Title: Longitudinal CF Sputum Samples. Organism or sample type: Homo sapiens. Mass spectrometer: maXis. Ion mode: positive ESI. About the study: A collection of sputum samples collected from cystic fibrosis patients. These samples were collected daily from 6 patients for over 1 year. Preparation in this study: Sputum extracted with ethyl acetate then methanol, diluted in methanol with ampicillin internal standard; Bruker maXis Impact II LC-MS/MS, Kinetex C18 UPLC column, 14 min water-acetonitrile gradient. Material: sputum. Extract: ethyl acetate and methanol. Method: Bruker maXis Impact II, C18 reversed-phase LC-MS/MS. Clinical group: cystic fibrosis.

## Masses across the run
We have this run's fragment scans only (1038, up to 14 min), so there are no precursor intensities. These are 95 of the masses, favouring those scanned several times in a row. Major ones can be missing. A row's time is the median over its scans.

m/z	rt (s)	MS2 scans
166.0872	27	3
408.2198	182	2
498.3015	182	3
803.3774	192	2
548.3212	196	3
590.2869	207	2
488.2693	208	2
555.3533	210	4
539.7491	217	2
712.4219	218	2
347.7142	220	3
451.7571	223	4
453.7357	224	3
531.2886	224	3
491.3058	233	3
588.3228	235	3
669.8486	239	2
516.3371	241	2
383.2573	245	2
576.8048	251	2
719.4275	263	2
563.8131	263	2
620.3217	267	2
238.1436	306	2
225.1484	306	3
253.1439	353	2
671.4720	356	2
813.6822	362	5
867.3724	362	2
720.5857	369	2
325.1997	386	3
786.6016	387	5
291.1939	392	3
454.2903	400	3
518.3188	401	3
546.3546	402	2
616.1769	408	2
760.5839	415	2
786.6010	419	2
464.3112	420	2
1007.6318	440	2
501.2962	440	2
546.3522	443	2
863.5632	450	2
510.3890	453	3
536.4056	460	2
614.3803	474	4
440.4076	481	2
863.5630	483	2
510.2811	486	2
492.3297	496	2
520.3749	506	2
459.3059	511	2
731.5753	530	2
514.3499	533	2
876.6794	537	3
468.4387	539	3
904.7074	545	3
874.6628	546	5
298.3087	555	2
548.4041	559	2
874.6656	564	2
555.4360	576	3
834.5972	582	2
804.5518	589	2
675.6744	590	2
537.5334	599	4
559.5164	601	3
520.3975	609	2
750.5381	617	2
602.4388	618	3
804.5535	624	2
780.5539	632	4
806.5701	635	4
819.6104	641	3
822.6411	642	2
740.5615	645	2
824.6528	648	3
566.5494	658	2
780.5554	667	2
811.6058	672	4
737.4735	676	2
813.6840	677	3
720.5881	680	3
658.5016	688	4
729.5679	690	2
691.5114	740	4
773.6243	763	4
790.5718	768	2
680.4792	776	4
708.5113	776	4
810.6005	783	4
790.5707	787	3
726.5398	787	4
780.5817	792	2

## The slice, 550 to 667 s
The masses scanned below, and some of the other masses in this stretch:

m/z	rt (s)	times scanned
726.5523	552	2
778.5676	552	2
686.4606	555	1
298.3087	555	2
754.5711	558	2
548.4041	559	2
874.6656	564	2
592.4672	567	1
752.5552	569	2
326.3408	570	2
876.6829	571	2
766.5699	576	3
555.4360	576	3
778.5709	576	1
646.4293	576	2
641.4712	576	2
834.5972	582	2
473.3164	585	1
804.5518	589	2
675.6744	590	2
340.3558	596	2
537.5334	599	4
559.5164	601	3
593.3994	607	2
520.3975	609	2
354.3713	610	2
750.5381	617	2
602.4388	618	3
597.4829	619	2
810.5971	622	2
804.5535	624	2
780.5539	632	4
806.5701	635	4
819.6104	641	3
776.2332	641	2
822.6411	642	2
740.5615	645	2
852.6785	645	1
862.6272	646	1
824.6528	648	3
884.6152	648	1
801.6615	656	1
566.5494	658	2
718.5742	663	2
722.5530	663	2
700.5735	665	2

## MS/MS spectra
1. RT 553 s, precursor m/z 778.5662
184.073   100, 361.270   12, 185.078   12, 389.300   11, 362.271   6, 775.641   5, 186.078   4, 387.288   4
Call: C45H81NO7P+; most likely C45H80NO7P as [M+H]+. No structure assigned. (p = 0.92).
Fragment ions: 184.073 C5H15NO4P+ | 387.288 C25H39O3+

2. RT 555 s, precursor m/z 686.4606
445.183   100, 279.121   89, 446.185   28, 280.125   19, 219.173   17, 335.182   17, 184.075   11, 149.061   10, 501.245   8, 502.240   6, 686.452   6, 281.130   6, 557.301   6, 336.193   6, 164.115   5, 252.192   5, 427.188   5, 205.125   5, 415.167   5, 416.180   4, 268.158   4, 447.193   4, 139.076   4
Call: C40H64NO8+; most likely C40H60O8 as [M+NH4]+. No structure assigned. (p = 0.88).
Fragment ions: 139.076 C8H11O2+ | 149.061 C9H9O2+ | 184.075 C12H10NO+ | 219.173 C15H23O+ | 279.121 C15H19O5+ | 335.182 C19H27O5+ | 445.183 C24H29O8+ | 501.245 C28H37O8+ | 502.240 C27H36NO8+
Chance of each structure for C40H60O8 [M+NH4]+: CC(COC=O)(COC(=O)CCc1cc(C(C)(C)C)c(O)c(C(C)(C)C)c1)COC(=O)CCc1cc(C(C)(C)C)c(O)c(C(C)(C)C)c1 (8%) | CC(C)(C)c1cc(CCC(=O)OCC2(COC(=O)CCc3cc(C(C)(C)C)c(O)c(C(C)(C)C)c3)COCOC2)cc(C(C)(C)C)c1O (in silico) (4%) | other (88%)

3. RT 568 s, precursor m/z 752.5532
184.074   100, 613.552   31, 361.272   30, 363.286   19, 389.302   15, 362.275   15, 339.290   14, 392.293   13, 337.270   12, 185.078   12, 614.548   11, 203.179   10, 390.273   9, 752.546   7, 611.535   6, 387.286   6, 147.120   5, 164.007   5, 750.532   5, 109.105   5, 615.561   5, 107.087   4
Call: Ion formula C43H79NO7P+; adduct and structure open. (p = 0.99).
Fragment ions: 203.179 C15H23+ | 339.290 C21H39O3+ | 361.272 C23H37O3+ | 363.286 C23H39O3+ | 387.286 C25H39O3+ | 389.302 C25H41O3+ | 390.273 C20H41NO4P+ | 611.535 C41H71O3+ | 613.552 C41H73O3+ | 614.548 C40H72NO3+

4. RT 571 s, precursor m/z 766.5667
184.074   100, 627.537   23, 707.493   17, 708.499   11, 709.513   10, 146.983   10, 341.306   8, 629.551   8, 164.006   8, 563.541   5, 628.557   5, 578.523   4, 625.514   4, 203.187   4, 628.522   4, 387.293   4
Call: Tentative composition C44H81NO7P+. (p = 0.75).
Fragment ions: 146.983 C4H4O4P+ | 578.523 C33H73NO4P+ | 627.537 C41H71O4+ | 629.551 C41H73O4+ | 708.499 C40H71NO7P+ | 709.513 C41H74O7P+

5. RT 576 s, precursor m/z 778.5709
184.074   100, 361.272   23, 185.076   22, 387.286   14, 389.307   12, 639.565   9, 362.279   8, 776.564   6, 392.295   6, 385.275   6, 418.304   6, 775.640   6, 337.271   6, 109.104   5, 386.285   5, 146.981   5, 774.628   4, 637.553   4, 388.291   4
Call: C45H81NO7P+; most likely C45H80NO7P as [M+H]+. No structure assigned. (p = 0.93).
Fragment ions: 337.271 C21H37O3+ | 361.272 C23H37O3+ | 362.279 C19H41NO3P+ | 386.285 C28H36N+ | 387.286 C25H39O3+ | 392.295 C27H38NO+ | 418.304 C22H45NO4P+ | 637.553 C43H73O3+

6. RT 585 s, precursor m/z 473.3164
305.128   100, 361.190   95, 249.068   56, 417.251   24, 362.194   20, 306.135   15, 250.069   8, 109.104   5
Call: C29H46O3P+; most likely C29H45O3P as [M+H]+. No structure assigned. (p = 0.92). Class: Benzene and substituted derivatives.
Fragment ions: 305.128 C17H22O3P+ | 361.190 C21H30O3P+
Chance of each structure for C29H45O3P [M+H]+: CC(C)(C)c1ccc(OP(C)(=O)Oc2ccc(C(C)(C)C)cc2C(C)(C)C)c(C(C)(C)C)c1 (25%) | bis(2,4-ditert-butylphenyl) methyl phosphite, COP(Oc1ccc(C(C)(C)C)cc1C(C)(C)C)Oc1ccc(C(C)(C)C)cc1C(C)(C)C (14%) | Cc1cc(C(C)(C)C)c(OP(O)Oc2ccc(C(C)(C)C)cc2C(C)(C)C)c(C(C)(C)C)c1 (11%) | other (50%)

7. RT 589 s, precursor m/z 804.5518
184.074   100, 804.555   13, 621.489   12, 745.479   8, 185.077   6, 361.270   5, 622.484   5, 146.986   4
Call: [M+H]+ of PC 38:7, C46H78NO8P. (p = 0.93).
Fragment ions: 184.074 C5H15NO4P+ | 361.270 C23H37O3+ | 745.479 C43H70O8P+ | 804.555 C46H79NO8P+ precursor

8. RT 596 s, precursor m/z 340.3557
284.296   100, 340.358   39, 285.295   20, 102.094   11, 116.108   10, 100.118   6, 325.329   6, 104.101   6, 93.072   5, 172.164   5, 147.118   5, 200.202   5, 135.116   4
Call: Tentatively N-butyloctadecanamide, CCCCCCCCCCCCCCCCCC(=O)NCCCC or a related isomer (C22H45NO, [M+H]+). A better scan would help confirm this. (p = 0.59).
Fragment ions: 135.116 C10H15+ | 284.296 C18H38NO+ | 340.358 C22H46NO+ precursor

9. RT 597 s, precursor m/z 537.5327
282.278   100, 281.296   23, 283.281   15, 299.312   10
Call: Tentatively N-[2-(hexadecanoylamino)ethyl]hexadecanamide, CCCCCCCCCCCCCCCC(=O)NCCNC(=O)CCCCCCCCCCCCCCC or a related isomer (C34H68N2O2, [M+H]+). (p = 0.69).
Fragment ions: 281.296 C18H37N2+ | 282.278 C18H36NO+

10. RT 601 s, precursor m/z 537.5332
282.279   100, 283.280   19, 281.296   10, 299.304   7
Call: Tentatively N-[2-(hexadecanoylamino)ethyl]hexadecanamide, CCCCCCCCCCCCCCCC(=O)NCCNC(=O)CCCCCCCCCCCCCCC or a related isomer (C34H68N2O2, [M+H]+). (p = 0.68). Class: Fatty Acyls.
Fragment ions: 281.296 C18H37N2+ | 282.279 C18H36NO+ | 299.304 C18H39N2O+

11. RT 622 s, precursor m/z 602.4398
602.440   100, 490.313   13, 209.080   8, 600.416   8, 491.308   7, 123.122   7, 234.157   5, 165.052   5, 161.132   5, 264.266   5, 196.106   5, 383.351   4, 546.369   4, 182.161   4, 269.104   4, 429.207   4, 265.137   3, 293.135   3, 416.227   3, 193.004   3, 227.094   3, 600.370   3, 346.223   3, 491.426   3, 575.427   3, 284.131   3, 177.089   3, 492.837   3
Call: Tentative composition C34H61NNaO6+. A better scan would help confirm this. (p = 0.74).
Fragment ions: 161.132 C12H17+ | 165.052 C7H10NaO3+ | 177.089 C9H14NaO2+ | 209.080 C11H13O4+ | 346.223 C17H32NO6+ | 383.351 C24H47O3+ | 490.313 C26H45NNaO6+ | 491.426 C28H59O6+ | 575.427 C33H60NaO6+ | 602.440 C34H61NNaO6+ precursor

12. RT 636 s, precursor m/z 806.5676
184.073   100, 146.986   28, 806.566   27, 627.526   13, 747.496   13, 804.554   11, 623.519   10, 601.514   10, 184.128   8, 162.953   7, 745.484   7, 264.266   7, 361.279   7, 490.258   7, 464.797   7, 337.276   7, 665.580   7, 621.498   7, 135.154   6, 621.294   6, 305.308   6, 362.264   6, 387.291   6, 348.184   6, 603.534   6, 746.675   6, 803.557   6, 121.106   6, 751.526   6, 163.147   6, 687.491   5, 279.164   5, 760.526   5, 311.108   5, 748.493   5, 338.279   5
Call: C46H81NO8P+; most likely C46H80NO8P as [M+H]+. No structure assigned. (p = 0.75).
Fragment ions: 163.147 C12H19+ | 184.073 C5H15NO4P+ | 311.108 C22H15O2+ | 338.279 C17H41NO3P+ | 490.258 C23H41NO8P+ | 601.514 C39H69O4+ | 603.534 C39H71O4+ | 747.496 C43H72O8P+ | 748.493 C42H71NO8P+ | 751.526 C43H76O8P+ | 760.526 C44H75NO7P+ | 806.566 C46H81NO8P+ precursor

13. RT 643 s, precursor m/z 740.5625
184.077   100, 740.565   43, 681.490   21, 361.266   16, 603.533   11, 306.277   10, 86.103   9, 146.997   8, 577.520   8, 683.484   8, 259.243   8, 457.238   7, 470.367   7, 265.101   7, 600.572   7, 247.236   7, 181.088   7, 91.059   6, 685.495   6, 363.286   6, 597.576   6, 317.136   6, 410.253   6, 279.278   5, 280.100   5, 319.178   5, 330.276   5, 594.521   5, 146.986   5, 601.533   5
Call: Tentative composition C42H79NO7P+. A better scan would help confirm this.

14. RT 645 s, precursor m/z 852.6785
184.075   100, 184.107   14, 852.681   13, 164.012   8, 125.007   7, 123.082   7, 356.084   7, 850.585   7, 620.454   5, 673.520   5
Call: [M+H]+ of PC O-42:4, C50H94NO7P (rule-based lipid annotation).
Fragment ions: 673.520 C38H74O7P+ | 852.681 C50H95NO7P+ precursor

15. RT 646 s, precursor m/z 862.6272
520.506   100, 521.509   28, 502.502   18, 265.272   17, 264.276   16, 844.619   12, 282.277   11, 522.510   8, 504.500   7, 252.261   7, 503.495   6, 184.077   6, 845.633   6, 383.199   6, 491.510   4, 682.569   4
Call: Tentatively the lipid Hex2Cer 34:1;O2 (C46H87NO13, [M+H]+). A better scan would help confirm this. (p = 0.63).
Fragment ions: 282.277 C18H36NO+ | 383.199 C27H27O2+ | 520.506 C34H66NO2+ | 844.619 C46H86NO12+

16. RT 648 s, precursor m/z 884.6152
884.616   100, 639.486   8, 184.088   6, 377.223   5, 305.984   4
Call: Elutes with scan 15, and together they fit one molecule, C46H87NO13, as [M+H]+ there and [M+Na]+ here. Without that clue: Tentatively the lipid PC 44:9 (C52H86NO8P, [M+H]+). A better scan would help confirm this. (p = 0.63)

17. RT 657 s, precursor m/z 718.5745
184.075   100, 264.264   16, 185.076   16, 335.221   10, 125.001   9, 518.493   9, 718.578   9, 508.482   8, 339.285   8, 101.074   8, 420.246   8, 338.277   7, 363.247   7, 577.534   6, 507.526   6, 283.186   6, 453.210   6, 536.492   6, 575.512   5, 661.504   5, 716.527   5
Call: Lipid: PC O-32:1 (C40H80NO7P, [M+H]+).
Fragment ions: 184.075 C12H10NO+ | 335.221 C20H31O4+ | 420.246 C20H39NO6P+ | 518.493 C34H64NO2+ | 575.512 C34H72O4P+ | 718.578 C40H81NO7P+ precursor

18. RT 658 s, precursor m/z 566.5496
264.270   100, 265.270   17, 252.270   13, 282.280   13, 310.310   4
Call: The fragments point to ceramide: Cer 18:1;O2/18:0, C36H71NO3, [M+H]+.
Fragment ions: 264.270 C18H34N+ | 282.280 C18H36NO+ | 310.310 C20H40NO+

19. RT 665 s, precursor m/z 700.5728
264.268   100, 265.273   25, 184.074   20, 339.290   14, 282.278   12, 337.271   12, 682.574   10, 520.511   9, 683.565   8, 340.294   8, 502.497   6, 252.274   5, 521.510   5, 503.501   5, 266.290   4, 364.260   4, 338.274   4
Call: Level 3: HexCer 18:1;O2/16:0 | C40H77NO8 | [M+H]+.
Fragment ions: 264.268 C18H34N+ | 282.278 C18H36NO+ | 337.271 C21H37O3+ | 339.290 C21H39O3+ | 502.497 C34H64NO+ | 520.511 C34H66NO2+ | 521.510 C38H65+

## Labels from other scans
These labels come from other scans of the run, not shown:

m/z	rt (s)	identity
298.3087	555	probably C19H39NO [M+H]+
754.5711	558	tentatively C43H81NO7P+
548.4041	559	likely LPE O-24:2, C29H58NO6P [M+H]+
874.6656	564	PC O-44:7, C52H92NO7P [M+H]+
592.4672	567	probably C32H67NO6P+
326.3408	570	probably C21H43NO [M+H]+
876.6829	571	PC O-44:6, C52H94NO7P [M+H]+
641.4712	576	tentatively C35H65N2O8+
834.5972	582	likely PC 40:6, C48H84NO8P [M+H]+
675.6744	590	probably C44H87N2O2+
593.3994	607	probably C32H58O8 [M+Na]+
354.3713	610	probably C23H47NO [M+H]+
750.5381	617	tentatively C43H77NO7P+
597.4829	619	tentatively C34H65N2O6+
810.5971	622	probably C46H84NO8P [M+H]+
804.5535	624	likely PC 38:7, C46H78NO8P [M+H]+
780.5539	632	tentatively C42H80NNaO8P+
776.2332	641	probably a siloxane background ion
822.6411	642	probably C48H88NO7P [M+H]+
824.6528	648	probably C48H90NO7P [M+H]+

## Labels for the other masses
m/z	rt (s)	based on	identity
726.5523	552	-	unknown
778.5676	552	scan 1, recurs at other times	probably C45H80NO7P [M+H]+ (perhaps background, or a peak's tail)
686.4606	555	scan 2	probably C40H60O8 [M+NH4]+
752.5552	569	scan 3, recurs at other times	C43H79NO7P+ (perhaps background, or a peak's tail)
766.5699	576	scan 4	tentatively C44H81NO7P+
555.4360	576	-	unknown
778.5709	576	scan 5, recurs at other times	probably C45H80NO7P [M+H]+ (perhaps background, or a peak's tail)
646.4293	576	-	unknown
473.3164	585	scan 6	probably C29H45O3P [M+H]+
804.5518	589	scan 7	PC 38:7, C46H78NO8P [M+H]+
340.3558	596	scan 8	tentatively N-butyloctadecanamide or an isomer, C22H45NO [M+H]+
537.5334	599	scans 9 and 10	tentatively N-[2-(hexadecanoylamino)ethyl]hexadecanamide or an isomer, C34H68N2O2 [M+H]+, usually a lab contaminant
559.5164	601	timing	probably [M+Na]+ of the molecule that gives 537.5334 (tentatively N-[2-(hexadecanoylamino)ethyl]hexadecanamide or an isomer), usually a lab contaminant
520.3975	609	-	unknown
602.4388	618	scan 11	tentatively C34H61NNaO6+
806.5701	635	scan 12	probably C46H80NO8P [M+H]+
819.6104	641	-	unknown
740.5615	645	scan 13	tentatively C42H79NO7P+
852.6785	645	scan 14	PC O-42:4, C50H94NO7P [M+H]+
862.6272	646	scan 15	tentatively Hex2Cer 34:1;O2, C46H87NO13 [M+H]+
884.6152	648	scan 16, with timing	tentatively PC 44:9, C52H86NO8P [M+H]+, though it may just be [M+Na]+ of the molecule that gives 862.6272 (tentatively Hex2Cer 34:1;O2)
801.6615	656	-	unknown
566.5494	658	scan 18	Cer 18:1;O2/18:0, C36H71NO3 [M+H]+
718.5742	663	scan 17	PC O-32:1, C40H80NO7P [M+H]+
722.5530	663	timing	probably [M+Na]+ of the molecule that gives 700.5735 (HexCer 18:1;O2/16:0)
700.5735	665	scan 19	HexCer 18:1;O2/16:0, C40H77NO8 [M+H]+

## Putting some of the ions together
- At 599 s, 2 masses probably come from one molecule, tentatively N-[2-(hexadecanoylamino)ethyl]hexadecanamide or an isomer (C34H68N2O2), usually a lab contaminant: 537.5334 [M+H]+ and 559.5164 [M+Na]+.
- At 665 s, 2 masses probably come from one molecule, HexCer 18:1;O2/16:0 (C40H77NO8): 700.5735 [M+H]+ and 722.5530 [M+Na]+.